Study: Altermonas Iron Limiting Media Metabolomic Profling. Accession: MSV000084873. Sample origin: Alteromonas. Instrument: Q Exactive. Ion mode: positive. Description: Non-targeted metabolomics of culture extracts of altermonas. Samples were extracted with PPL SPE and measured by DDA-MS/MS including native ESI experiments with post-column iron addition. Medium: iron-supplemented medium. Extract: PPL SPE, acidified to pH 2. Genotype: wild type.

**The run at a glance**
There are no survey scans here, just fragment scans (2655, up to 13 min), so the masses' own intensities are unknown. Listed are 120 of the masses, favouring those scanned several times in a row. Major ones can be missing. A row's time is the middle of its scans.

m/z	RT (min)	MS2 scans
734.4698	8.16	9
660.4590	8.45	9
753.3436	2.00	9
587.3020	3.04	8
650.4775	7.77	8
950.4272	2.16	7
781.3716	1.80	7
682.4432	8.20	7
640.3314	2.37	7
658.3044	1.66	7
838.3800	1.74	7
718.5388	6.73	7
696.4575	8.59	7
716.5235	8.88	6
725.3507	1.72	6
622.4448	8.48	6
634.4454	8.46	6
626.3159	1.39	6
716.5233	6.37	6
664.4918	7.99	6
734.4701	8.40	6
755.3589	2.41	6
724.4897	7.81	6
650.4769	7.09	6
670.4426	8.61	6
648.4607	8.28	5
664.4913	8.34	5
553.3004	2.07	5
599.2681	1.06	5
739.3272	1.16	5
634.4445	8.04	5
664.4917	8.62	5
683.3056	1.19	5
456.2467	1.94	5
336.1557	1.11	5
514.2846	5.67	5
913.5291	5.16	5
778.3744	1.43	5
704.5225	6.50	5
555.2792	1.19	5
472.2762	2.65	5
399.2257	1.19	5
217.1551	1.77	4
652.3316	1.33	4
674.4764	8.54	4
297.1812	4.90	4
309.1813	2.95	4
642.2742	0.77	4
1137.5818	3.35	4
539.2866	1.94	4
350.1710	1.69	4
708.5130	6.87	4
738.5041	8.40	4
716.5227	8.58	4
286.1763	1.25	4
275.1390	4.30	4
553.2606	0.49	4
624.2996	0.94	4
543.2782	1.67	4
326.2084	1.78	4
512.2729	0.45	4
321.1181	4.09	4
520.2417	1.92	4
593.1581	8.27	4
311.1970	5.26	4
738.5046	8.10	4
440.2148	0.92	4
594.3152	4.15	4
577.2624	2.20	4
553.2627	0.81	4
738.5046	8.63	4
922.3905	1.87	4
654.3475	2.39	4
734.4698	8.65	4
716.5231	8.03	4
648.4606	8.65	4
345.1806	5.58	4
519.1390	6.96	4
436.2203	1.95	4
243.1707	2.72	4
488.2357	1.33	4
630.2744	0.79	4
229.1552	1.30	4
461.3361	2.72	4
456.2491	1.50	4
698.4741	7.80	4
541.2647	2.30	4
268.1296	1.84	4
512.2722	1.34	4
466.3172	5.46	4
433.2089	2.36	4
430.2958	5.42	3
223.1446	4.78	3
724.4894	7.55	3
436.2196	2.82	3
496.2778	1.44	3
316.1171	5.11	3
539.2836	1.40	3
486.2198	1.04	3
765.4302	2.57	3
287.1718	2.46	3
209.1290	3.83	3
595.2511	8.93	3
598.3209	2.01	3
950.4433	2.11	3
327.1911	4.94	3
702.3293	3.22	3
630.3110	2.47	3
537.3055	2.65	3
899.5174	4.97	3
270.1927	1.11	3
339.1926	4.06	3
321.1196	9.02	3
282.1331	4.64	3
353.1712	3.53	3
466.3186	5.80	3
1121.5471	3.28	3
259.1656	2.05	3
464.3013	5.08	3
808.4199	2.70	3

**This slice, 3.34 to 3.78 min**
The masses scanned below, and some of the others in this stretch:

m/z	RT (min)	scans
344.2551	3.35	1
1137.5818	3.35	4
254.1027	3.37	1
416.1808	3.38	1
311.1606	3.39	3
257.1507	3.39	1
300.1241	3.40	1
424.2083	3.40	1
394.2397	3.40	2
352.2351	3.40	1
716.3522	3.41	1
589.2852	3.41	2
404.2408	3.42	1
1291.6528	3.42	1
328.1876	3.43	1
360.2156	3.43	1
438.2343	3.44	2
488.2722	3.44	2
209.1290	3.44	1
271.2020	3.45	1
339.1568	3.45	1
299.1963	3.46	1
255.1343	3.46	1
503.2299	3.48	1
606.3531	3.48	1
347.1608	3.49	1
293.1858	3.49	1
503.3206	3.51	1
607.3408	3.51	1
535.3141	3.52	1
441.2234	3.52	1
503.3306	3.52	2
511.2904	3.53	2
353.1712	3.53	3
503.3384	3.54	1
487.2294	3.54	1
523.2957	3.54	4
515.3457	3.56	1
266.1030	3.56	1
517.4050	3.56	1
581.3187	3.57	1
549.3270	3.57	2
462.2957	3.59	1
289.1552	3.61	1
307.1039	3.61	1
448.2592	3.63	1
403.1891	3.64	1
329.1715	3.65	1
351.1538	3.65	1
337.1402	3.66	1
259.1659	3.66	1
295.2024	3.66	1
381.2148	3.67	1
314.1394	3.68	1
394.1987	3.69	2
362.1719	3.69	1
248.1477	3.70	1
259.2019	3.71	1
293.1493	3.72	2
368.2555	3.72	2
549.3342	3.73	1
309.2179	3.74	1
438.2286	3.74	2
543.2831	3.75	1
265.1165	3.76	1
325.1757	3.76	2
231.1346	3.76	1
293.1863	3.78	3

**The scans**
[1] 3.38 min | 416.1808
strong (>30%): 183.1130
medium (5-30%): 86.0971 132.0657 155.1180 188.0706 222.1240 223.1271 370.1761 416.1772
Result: Mass differences fit CH2O2 to 370.1761. Small ions: 155.1180 C8H15N2O+, 132.0657 C5H10NO3+, 86.0971 C5H12N+. Formula candidates: C21H26N3O6+, score 0.22. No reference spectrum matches.

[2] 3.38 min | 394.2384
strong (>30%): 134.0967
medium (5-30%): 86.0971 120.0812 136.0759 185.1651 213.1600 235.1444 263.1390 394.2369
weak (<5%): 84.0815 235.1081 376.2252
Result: Small ions: 136.0759 C8H10NO+, 134.0967 C9H12N+, 120.0812 C8H10N+, 86.0971 C5H12N+. No confident formula. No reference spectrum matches.

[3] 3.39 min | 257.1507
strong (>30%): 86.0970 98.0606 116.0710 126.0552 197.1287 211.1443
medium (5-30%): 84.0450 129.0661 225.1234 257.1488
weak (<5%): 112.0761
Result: C12H21N2O4+; most likely C12H20N2O4 as [M+H]+. No structure assigned. Likely class: Carboxylic acids and derivatives.
Peak formulas, by exact mass: m/z 257.1488 C12H21N2O4+ (precursor); m/z 225.1234 C11H17N2O3+ (loss of CH4O); m/z 211.1443 C11H19N2O2+ (loss of CH2O2); m/z 197.1287 C10H17N2O2+ (loss of C2H4O2); m/z 129.0661 C5H9N2O2+ (loss of C7H12O2); m/z 126.0552 C6H8NO2+ (loss of C6H13NO2); m/z 116.0710 C5H10NO2+ (loss of C7H11NO2); m/z 112.0761 C6H10NO+ (loss of C6H11NO3); m/z 98.0606 C5H8NO+ (loss of C7H13NO3); m/z 86.0970 C5H12N+ (loss of C7H9NO4); m/z 84.0450 C4H6NO+ (loss of C8H15NO3)
Ranked candidates for C12H20N2O4 [M+H]+: CCC(C)C(NC(=O)CN1CCCC1=O)C(=O)O (0.16); CCC(C)C(NC(=O)C1CCCN1C=O)C(=O)O (in silico) (0.12); none of these (0.72)

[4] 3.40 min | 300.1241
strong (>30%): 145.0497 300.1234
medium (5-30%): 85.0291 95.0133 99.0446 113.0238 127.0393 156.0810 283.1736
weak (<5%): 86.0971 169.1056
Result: Tentative composition C17H18NO4+. A better scan would help confirm this.
Peak formulas, by exact mass: m/z 300.1234 C17H18NO4+ (precursor); m/z 156.0810 C11H10N+ (loss of C6H8O4); m/z 145.0497 C6H9O4+ (loss of C11H9N); m/z 127.0393 C6H7O3+ (loss of C11H11NO); m/z 113.0238 C5H5O3+ (loss of C12H13NO); m/z 99.0446 C5H7O2+; m/z 95.0133 C5H3O2+; m/z 86.0971 C5H12N+; m/z 85.0291 C4H5O2+

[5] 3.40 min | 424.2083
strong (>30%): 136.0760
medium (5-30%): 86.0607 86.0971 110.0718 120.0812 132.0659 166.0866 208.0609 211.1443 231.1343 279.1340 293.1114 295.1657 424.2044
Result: Tentative composition C20H30N3O7+. This spectrum alone may not be enough to confirm it.
Peak formulas, by exact mass: m/z 424.2044 C20H30N3O7+ (precursor); m/z 295.1657 C15H23N2O4+ (loss of C5H7NO3); m/z 279.1340 C14H19N2O4+ (loss of C6H11NO3); m/z 231.1343 C10H19N2O4+ (loss of C10H11NO3); m/z 211.1443 C11H19N2O2+; m/z 208.0609 C10H10NO4+; m/z 166.0866 C9H12NO2+; m/z 136.0760 C8H10NO+; m/z 132.0659 C5H10NO3+; m/z 120.0812 C8H10N+; m/z 110.0718 C5H8N3+; m/z 86.0971 C5H12N+; m/z 86.0607 C4H8NO+
Ranked candidates for C20H29N3O7 [M+H]+: Tyr-Leu-Glu, CC(C)CC(NC(=O)C(N)Cc1ccc(O)cc1)C(=O)NC(CCC(=O)O)C(=O)O (0.26); Tyr-Ile-Glu, CCC(C)C(NC(=O)C(N)Cc1ccc(O)cc1)C(=O)NC(CCC(=O)O)C(=O)O (0.03); none of these (0.71)

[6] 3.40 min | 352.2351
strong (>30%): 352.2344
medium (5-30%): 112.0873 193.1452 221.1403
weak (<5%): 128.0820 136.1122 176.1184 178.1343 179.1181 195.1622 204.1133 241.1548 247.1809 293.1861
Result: The ion is C17H30N5O3+. Likely class: Carboxylic acids and derivatives.
Peak formulas, by exact mass: m/z 352.2344 C17H30N5O3+ (precursor); m/z 293.1861 C16H25N2O3+ (loss of CH5N3); m/z 247.1809 C15H23N2O+ (loss of C2H7N3O2); m/z 241.1548 C12H21N2O3+ (loss of C5H9N3); m/z 204.1133 C11H14N3O+ (loss of C6H16N2O2); m/z 193.1452 C10H17N4+ (loss of C7H13NO3); m/z 179.1181 C10H15N2O+ (loss of C7H15N3O2); m/z 178.1343 C10H16N3+ (loss of C7H14N2O3); m/z 176.1184 C10H14N3+ (loss of C7H16N2O3); m/z 136.1122 C9H14N+; m/z 128.0820 C5H10N3O+; m/z 112.0873 C5H10N3+

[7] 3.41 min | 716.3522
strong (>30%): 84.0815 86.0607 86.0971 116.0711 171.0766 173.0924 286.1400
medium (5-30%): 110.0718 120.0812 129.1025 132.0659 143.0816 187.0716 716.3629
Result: Small ions: 173.0924 C7H13N2O3+, 171.0766 C7H11N2O3+, 143.0816 C6H11N2O2+, 132.0659 C5H10NO3+, 129.1025 C6H13N2O+, 120.0812 C8H10N+, 116.0711 C5H10NO2+, 86.0971 C5H12N+, 86.0607 C4H8NO+, 84.0815 C5H10N+. No confident formula. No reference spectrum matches.

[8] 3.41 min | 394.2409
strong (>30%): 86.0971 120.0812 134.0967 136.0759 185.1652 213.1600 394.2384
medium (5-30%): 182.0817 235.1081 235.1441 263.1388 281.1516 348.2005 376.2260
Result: Mass differences fit C2H6O to 348.2005. Small ions: 136.0759 C8H10NO+, 134.0967 C9H12N+, 120.0812 C8H10N+, 86.0971 C5H12N+. No confident formula. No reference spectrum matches.

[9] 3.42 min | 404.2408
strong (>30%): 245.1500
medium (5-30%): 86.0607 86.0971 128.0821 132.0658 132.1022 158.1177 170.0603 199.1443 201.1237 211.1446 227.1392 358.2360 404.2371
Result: C18H34N3O7+; most likely C18H33N3O7 as [M+H]+. No structure assigned.
Peak formulas, by exact mass: m/z 404.2371 C18H34N3O7+ (precursor); m/z 358.2360 C17H32N3O5+ (loss of CH2O2); m/z 245.1500 C11H21N2O4+ (loss of C7H13NO3); m/z 227.1392 C11H19N2O3+ (loss of C7H15NO4); m/z 211.1446 C11H19N2O2+ (loss of C7H15NO5); m/z 201.1237 C9H17N2O3+; m/z 199.1443 C10H19N2O2+; m/z 170.0603 C11H8NO+; m/z 158.1177 C8H16NO2+; m/z 132.1022 C6H14NO2+; m/z 132.0658 C5H10NO3+; m/z 128.0821 C5H10N3O+; m/z 86.0971 C5H12N+; m/z 86.0607 C4H8NO+

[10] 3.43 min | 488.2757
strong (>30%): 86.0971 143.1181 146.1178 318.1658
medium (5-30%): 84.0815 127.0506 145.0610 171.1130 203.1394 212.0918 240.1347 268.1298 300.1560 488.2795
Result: Formula candidates: C26H38N3O6+, score 0.63. The first would be C26H37N3O6 as [M+H]+. Under C26H38N3O6+: assigned product ions: 318.1658 C13H24N3O6+, 300.1560 C13H22N3O5+, 268.1298 C12H18N3O4+, 240.1347 C11H18N3O3+, 212.0918 C10H14NO4+, 203.1394 C9H19N2O3+, 171.1130 C8H15N2O2+, 146.1178 C7H16NO2+, 145.0610 C5H9N2O3+, 143.1181 C7H15N2O+, 127.0506 C5H7N2O2+, 86.0971 C5H12N+, 84.0815 C5H10N+. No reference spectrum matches.

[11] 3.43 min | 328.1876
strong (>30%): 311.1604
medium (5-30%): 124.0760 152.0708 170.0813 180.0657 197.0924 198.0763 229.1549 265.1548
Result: The ion is C15H26N3O5+. Likely class: Carboxylic acids and derivatives.
Peak formulas, by exact mass: m/z 311.1604 C15H23N2O5+ (loss of NH3); m/z 265.1548 C14H21N2O3+ (loss of CH5NO2); m/z 229.1549 C11H21N2O3+ (loss of C4H5NO2); m/z 198.0763 C9H12NO4+ (loss of C6H14N2O); m/z 197.0924 C9H13N2O3+ (loss of C6H13NO2); m/z 180.0657 C9H10NO3+ (loss of C6H16N2O2); m/z 170.0813 C8H12NO3+ (loss of C7H14N2O2); m/z 152.0708 C8H10NO2+ (loss of C7H16N2O3); m/z 124.0760 C7H10NO+

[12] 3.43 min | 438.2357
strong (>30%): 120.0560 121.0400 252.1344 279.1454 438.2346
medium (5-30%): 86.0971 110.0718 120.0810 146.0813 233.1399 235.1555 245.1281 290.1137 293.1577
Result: C20H32N5O6+; most likely C20H31N5O6 as [M+H]+. No structure assigned.
Peak formulas, by exact mass: m/z 438.2346 C20H32N5O6+ (precursor); m/z 290.1137 C14H16N3O4+ (loss of C6H16N2O2); m/z 279.1454 C13H19N4O3+ (loss of C7H13NO3); m/z 252.1344 C12H18N3O3+ (loss of C8H14N2O3); m/z 245.1281 C14H17N2O2+ (loss of C6H15N3O4); m/z 235.1555 C12H19N4O+; m/z 146.0813 C6H12NO3+; m/z 121.0400 C6H5N2O+; m/z 120.0810 C8H10N+; m/z 120.0560 C6H6N3+; m/z 110.0718 C5H8N3+; m/z 86.0971 C5H12N+

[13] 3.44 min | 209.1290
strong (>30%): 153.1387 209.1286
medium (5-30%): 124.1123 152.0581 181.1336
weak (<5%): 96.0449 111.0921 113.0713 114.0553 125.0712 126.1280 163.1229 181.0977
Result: The ion is C11H17N2O2+.
Peak formulas, by exact mass: m/z 209.1286 C11H17N2O2+ (precursor); m/z 181.1336 C10H17N2O+ (loss of CO); m/z 181.0977 C9H13N2O2+ (loss of C2H4); m/z 163.1229 C10H15N2+ (loss of CH2O2); m/z 153.1387 C9H17N2+ (loss of C2O2); m/z 152.0581 C7H8N2O2+•; m/z 126.1280 C8H16N+ (loss of C3HNO2); m/z 125.0712 C6H9N2O+ (loss of C5H8O); m/z 124.1123 C8H14N+ (loss of C3H3NO2); m/z 114.0553 C5H8NO2+ (loss of C6H9N); m/z 113.0713 C5H9N2O+ (loss of C6H8O); m/z 111.0921 C6H11N2+ (loss of C5H6O2); m/z 96.0449 C5H6NO+ (loss of C6H11NO)

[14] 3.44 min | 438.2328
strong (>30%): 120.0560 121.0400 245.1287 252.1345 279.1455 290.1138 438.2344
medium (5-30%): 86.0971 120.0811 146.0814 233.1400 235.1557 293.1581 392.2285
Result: C20H32N5O6+; most likely C20H31N5O6 as [M+H]+. No structure assigned.
Peak formulas, by exact mass: m/z 438.2344 C20H32N5O6+ (precursor); m/z 392.2285 C19H30N5O4+ (loss of CH2O2); m/z 290.1138 C14H16N3O4+ (loss of C6H16N2O2); m/z 279.1455 C13H19N4O3+ (loss of C7H13NO3); m/z 252.1345 C12H18N3O3+ (loss of C8H14N2O3); m/z 245.1287 C14H17N2O2+ (loss of C6H15N3O4); m/z 235.1557 C12H19N4O+; m/z 233.1400 C12H17N4O+; m/z 146.0814 C6H12NO3+; m/z 121.0400 C6H5N2O+; m/z 120.0811 C8H10N+; m/z 120.0560 C6H6N3+; m/z 86.0971 C5H12N+

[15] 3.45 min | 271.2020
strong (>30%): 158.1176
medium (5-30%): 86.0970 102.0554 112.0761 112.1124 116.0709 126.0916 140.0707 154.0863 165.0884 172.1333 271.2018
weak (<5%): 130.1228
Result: C14H27N2O3+; most likely C14H26N2O3 as [M+H]+. No structure assigned.
Peak formulas, by exact mass: m/z 271.2018 C14H27N2O3+ (precursor); m/z 172.1333 C9H18NO2+ (loss of C5H9NO); m/z 158.1176 C8H16NO2+ (loss of C6H11NO); m/z 154.0863 C8H12NO2+ (loss of C6H15NO); m/z 140.0707 C7H10NO2+ (loss of C7H17NO); m/z 130.1228 C7H16NO+ (loss of C7H11NO2); m/z 126.0916 C7H12NO+ (loss of C7H15NO2); m/z 116.0709 C5H10NO2+ (loss of C9H17NO); m/z 112.1124 C7H14N+ (loss of C7H13NO3); m/z 112.0761 C6H10NO+ (loss of C8H17NO2); m/z 102.0554 C4H8NO2+ (loss of C10H19NO); m/z 86.0970 C5H12N+ (loss of C9H15NO3)
Ranked candidates for C14H26N2O3 [M+H]+: CC(C)CC(NC(C)C(=O)NC1CCCC1)C(=O)O (0.45); CC(C)CC(NC(C)C(=O)N1CCCCC1)C(=O)O (0.19); none of these (0.36)

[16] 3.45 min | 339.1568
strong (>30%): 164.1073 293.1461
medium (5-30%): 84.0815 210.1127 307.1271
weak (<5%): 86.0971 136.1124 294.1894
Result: Small ions: 164.1073 C10H14NO+, 84.0815 C5H10N+. No confident formula. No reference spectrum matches.

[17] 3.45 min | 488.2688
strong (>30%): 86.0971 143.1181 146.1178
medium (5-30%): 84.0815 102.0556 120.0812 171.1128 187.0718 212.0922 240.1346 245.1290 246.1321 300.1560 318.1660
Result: C21H38N5O8+; most likely C21H37N5O8 as [M+H]+. No structure assigned.
Peak formulas, by exact mass: m/z 318.1660 C13H24N3O6+ (loss of C8H14N2O2); m/z 300.1560 C13H22N3O5+ (loss of C8H16N2O3); m/z 245.1290 C14H17N2O2+; m/z 240.1346 C11H18N3O3+; m/z 212.0922 C10H14NO4+; m/z 187.0718 C7H11N2O4+; m/z 171.1128 C8H15N2O2+; m/z 146.1178 C7H16NO2+; m/z 143.1181 C7H15N2O+; m/z 120.0812 C8H10N+; m/z 102.0556 C4H8NO2+; m/z 86.0971 C5H12N+; m/z 84.0815 C5H10N+

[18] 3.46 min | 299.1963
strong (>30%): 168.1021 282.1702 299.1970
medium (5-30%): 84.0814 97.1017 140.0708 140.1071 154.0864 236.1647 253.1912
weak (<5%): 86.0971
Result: C15H27N2O4+; most likely C15H26N2O4 as [M+H]+. No structure assigned. Likely class: Carboxylic acids and derivatives.
Peak formulas, by exact mass: m/z 299.1970 C15H27N2O4+ (precursor); m/z 282.1702 C15H24NO4+ (loss of NH3); m/z 253.1912 C14H25N2O2+ (loss of CH2O2); m/z 236.1647 C14H22NO2+ (loss of CH5NO2); m/z 168.1021 C9H14NO2+ (loss of C6H13NO2); m/z 154.0864 C8H12NO2+ (loss of C7H15NO2); m/z 140.1071 C8H14NO+ (loss of C7H13NO3); m/z 140.0708 C7H10NO2+ (loss of C8H17NO2); m/z 97.1017 C7H13+; m/z 86.0971 C5H12N+; m/z 84.0814 C5H10N+

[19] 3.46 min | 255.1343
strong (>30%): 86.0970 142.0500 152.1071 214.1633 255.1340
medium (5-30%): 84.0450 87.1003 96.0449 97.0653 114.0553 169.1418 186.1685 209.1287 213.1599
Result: The ion is C12H19N2O4+. Likely class: Carboxylic acids and derivatives.
Peak formulas, by exact mass: m/z 255.1340 C12H19N2O4+ (precursor); m/z 209.1287 C11H17N2O2+ (loss of CH2O2); m/z 152.1071 C9H14NO+ (loss of C3H5NO3); m/z 142.0500 C6H8NO3+ (loss of C6H11NO); m/z 114.0553 C5H8NO2+ (loss of C7H11NO2); m/z 97.0653 C6H9O+ (loss of C6H10N2O3); m/z 96.0449 C5H6NO+ (loss of C7H13NO3); m/z 86.0970 C5H12N+ (loss of C7H7NO4); m/z 84.0450 C4H6NO+ (loss of C8H13NO3)

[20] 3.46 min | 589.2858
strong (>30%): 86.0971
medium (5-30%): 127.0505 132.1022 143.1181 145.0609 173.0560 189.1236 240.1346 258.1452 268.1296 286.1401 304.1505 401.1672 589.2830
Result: C24H41N6O11+; most likely C24H40N6O11 as [M+H]+. No structure assigned.
Peak formulas, by exact mass: m/z 589.2830 C24H41N6O11+ (precursor); m/z 401.1672 C16H25N4O8+ (loss of C8H16N2O3); m/z 304.1505 C12H22N3O6+; m/z 286.1401 C12H20N3O5+; m/z 268.1296 C12H18N3O4+; m/z 258.1452 C11H20N3O4+; m/z 240.1346 C11H18N3O3+; m/z 189.1236 C8H17N2O3+; m/z 173.0560 C6H9N2O4+; m/z 145.0609 C5H9N2O3+; m/z 143.1181 C7H15N2O+; m/z 132.1022 C6H14NO2+; m/z 127.0505 C5H7N2O2+; m/z 86.0971 C5H12N+

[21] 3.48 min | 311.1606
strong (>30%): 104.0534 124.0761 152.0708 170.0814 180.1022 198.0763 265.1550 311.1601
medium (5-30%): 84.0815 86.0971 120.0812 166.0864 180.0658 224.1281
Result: The ion is C15H23N2O5+. Likely class: Carboxylic acids and derivatives.
Peak formulas, by exact mass: m/z 311.1601 C15H23N2O5+ (precursor); m/z 265.1550 C14H21N2O3+ (loss of CH2O2); m/z 224.1281 C12H18NO3+ (loss of C3H5NO2); m/z 198.0763 C9H12NO4+ (loss of C6H11NO); m/z 180.1022 C10H14NO2+ (loss of C5H9NO3); m/z 180.0658 C9H10NO3+ (loss of C6H13NO2); m/z 170.0814 C8H12NO3+ (loss of C7H11NO2); m/z 166.0864 C9H12NO2+ (loss of C6H11NO3); m/z 152.0708 C8H10NO2+ (loss of C7H13NO3); m/z 124.0761 C7H10NO+ (loss of C8H13NO4); m/z 120.0812 C8H10N+ (loss of C7H13NO5); m/z 86.0971 C5H12N+; m/z 84.0815 C5H10N+

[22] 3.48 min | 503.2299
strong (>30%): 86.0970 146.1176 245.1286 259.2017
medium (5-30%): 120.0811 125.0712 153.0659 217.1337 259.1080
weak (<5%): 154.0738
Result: Small ions: 125.0712 C6H9N2O+, 120.0811 C8H10N+, 86.0970 C5H12N+. Formula candidates: C28H31N4O5+, score 0.13. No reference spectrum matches.

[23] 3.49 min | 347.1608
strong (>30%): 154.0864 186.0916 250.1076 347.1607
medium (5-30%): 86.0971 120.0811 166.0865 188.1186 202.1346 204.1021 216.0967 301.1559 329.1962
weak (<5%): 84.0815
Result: C18H23N2O5+; most likely C18H22N2O5 as [M+H]+. No structure assigned.
Peak formulas, by exact mass: m/z 347.1607 C18H23N2O5+ (precursor); m/z 301.1559 C17H21N2O3+ (loss of CH2O2); m/z 250.1076 C13H16NO4+ (loss of C5H7NO); m/z 204.1021 C12H14NO2+ (loss of C6H9NO3); m/z 186.0916 C12H12NO+ (loss of C6H11NO4); m/z 166.0865 C9H12NO2+ (loss of C9H11NO3); m/z 154.0864 C8H12NO2+ (loss of C10H11NO3); m/z 120.0811 C8H10N+; m/z 86.0971 C5H12N+; m/z 84.0815 C5H10N+

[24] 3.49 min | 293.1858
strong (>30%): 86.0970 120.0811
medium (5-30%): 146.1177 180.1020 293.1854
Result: Tentatively COC(=O)C(CC(C)C)NC(=O)C(N)Cc1ccccc1 or a related isomer (C16H24N2O3, [M+H]+). Likely class: Carboxylic acids and derivatives.
Peak formulas, by exact mass: m/z 293.1854 C16H25N2O3+ (precursor); m/z 180.1020 C10H14NO2+ (loss of C6H11NO); m/z 146.1177 C7H16NO2+ (loss of C9H9NO); m/z 120.0811 C8H10N+ (loss of C8H15NO3); m/z 86.0970 C5H12N+
Ranked candidates for C16H24N2O3 [M+H]+: COC(=O)C(CC(C)C)NC(=O)C(N)Cc1ccccc1 (0.38); COC(=O)C(Cc1ccccc1)NC(=O)C(N)CC(C)C (0.07); CCC(C)C(NC(=O)C(N)Cc1ccccc1)C(=O)OC (in silico) (0.03); none of these (0.52)

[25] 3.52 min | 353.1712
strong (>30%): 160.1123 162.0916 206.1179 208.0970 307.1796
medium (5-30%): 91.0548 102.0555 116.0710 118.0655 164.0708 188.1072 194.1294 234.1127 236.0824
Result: Tentative composition C17H25N2O6+.
Peak formulas, by exact mass: m/z 234.1127 C13H16NO3+ (loss of C4H9NO3); m/z 208.0970 C11H14NO3+ (loss of C6H11NO3); m/z 206.1179 C12H16NO2+ (loss of C5H9NO4); m/z 188.1072 C12H14NO+ (loss of C5H11NO5); m/z 164.0708 C9H10NO2+ (loss of C8H15NO4); m/z 162.0916 C10H12NO+ (loss of C7H13NO5); m/z 160.1123 C11H14N+ (loss of C6H11NO6); m/z 118.0655 C8H8N+; m/z 116.0710 C5H10NO2+; m/z 102.0555 C4H8NO2+; m/z 91.0548 C7H7+

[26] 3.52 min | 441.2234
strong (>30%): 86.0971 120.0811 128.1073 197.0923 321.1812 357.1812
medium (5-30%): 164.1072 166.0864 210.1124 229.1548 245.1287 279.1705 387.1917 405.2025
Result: Tentative composition C21H33N2O8+. A better scan would help confirm this.
Peak formulas, by exact mass: m/z 405.2025 C21H29N2O6+ (loss of 2 H2O); m/z 387.1917 C21H27N2O5+ (loss of 3 H2O); m/z 357.1812 C20H25N2O4+; m/z 321.1812 C17H25N2O4+ (loss of C4H8O4); m/z 279.1705 C15H23N2O3+ (loss of C6H10O5); m/z 245.1287 C14H17N2O2+ (loss of C7H16O6); m/z 229.1548 C11H21N2O3+; m/z 210.1124 C11H16NO3+; m/z 197.0923 C9H13N2O3+; m/z 166.0864 C9H12NO2+; m/z 164.1072 C10H14NO+; m/z 128.1073 C7H14NO+; m/z 120.0811 C8H10N+; m/z 86.0971 C5H12N+

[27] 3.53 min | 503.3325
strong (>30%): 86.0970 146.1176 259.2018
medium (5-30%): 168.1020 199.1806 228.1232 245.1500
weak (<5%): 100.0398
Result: Formula candidates: C25H47N2O8+, score 0.57. Under C25H47N2O8+: fragments: 259.2018 C13H27N2O3+, 245.1500 C11H21N2O4+, 228.1232 C11H18NO4+, 199.1806 C11H23N2O+, 168.1020 C9H14NO2+, 146.1176 C7H16NO2+, 100.0398 C4H6NO2+, 86.0970 C5H12N+. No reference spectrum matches.

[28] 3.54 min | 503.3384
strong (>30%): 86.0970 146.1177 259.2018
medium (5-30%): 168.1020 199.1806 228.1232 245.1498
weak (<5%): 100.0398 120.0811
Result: Small ions: 146.1177 C7H16NO2+, 86.0970 C5H12N+. No confident formula. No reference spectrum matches.

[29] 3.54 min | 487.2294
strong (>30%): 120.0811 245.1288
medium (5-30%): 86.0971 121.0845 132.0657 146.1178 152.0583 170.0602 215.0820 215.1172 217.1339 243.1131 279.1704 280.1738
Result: Small ions: 146.1178 C7H16NO2+, 132.0657 C5H10NO3+, 120.0811 C8H10N+, 86.0971 C5H12N+. No confident formula. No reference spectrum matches.

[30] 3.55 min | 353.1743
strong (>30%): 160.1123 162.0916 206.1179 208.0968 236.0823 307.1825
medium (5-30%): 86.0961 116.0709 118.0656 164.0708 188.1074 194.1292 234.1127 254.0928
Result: Likely calcium adduct ion: CaC14H30N2O4Na+.

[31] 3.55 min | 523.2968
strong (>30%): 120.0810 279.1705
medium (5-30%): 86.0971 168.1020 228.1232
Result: Small ions: 120.0810 C8H10N+, 86.0971 C5H12N+. Formula candidates: C22H43N4O10+, score 0.10. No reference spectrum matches.

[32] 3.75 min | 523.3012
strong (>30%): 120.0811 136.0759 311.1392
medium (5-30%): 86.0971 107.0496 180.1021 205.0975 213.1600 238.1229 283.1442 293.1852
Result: Small ions: 136.0759 C8H10NO+, 120.0811 C8H10N+, 107.0496 C7H7O+, 86.0971 C5H12N+. No confident formula. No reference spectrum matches.

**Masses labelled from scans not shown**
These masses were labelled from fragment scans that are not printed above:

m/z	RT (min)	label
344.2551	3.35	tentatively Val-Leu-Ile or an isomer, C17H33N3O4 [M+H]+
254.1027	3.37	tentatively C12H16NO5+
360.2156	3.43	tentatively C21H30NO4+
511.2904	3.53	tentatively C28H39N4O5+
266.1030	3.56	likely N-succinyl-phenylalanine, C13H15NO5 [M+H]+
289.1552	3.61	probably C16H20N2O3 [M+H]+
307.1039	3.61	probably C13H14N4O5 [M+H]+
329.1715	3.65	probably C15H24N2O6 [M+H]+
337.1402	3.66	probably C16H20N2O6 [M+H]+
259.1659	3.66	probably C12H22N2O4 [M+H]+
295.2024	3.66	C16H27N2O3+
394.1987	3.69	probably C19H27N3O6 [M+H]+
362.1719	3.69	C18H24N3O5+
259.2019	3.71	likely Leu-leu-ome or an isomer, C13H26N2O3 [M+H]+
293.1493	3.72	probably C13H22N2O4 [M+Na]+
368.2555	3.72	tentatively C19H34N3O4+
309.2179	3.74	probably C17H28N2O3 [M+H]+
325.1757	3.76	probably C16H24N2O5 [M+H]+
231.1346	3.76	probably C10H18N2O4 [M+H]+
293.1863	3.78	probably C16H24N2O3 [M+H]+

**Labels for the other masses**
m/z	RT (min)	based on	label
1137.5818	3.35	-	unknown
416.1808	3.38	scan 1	unknown
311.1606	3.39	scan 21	C15H23N2O5+
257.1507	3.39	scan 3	probably C12H20N2O4 [M+H]+
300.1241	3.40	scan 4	tentatively C17H18NO4+
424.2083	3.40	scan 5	tentatively C20H30N3O7+
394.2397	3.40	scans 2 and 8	unknown
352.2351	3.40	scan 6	C17H30N5O3+
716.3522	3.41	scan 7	unknown
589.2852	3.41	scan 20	probably C24H40N6O11 [M+H]+
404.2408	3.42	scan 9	probably C18H33N3O7 [M+H]+
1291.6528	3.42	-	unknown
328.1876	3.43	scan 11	C15H26N3O5+
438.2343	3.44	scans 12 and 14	probably C20H31N5O6 [M+H]+
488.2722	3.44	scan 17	probably C21H37N5O8 [M+H]+
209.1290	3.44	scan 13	C11H17N2O2+
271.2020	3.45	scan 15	probably C14H26N2O3 [M+H]+
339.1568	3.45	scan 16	unknown
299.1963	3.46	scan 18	probably C15H26N2O4 [M+H]+
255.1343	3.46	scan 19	C12H19N2O4+
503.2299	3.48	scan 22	unknown
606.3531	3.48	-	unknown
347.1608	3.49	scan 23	probably C18H22N2O5 [M+H]+
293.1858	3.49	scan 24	tentatively COC(=O)C(CC(C)C)NC(=O)C(N)Cc1ccccc1 or an isomer, C16H24N2O3 [M+H]+
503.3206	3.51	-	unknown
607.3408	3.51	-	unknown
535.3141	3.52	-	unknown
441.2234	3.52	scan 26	tentatively C21H33N2O8+
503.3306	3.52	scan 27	unknown
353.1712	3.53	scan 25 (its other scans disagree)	tentatively C17H25N2O6+
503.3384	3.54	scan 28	unknown
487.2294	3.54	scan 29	unknown
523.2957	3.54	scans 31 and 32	unknown
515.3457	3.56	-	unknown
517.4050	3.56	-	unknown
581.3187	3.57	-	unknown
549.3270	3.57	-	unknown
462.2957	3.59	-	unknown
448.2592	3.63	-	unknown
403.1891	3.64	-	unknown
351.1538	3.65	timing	probably [M+Na]+ of the molecule that gives 329.1715 (C15H24N2O6)
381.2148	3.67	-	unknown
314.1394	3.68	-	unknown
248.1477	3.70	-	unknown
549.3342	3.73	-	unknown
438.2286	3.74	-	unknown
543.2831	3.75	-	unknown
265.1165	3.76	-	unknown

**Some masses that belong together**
- At 3.65 min, 2 masses probably come from one molecule, C15H24N2O6: 329.1715 [M+H]+ and 351.1538 [M+Na]+.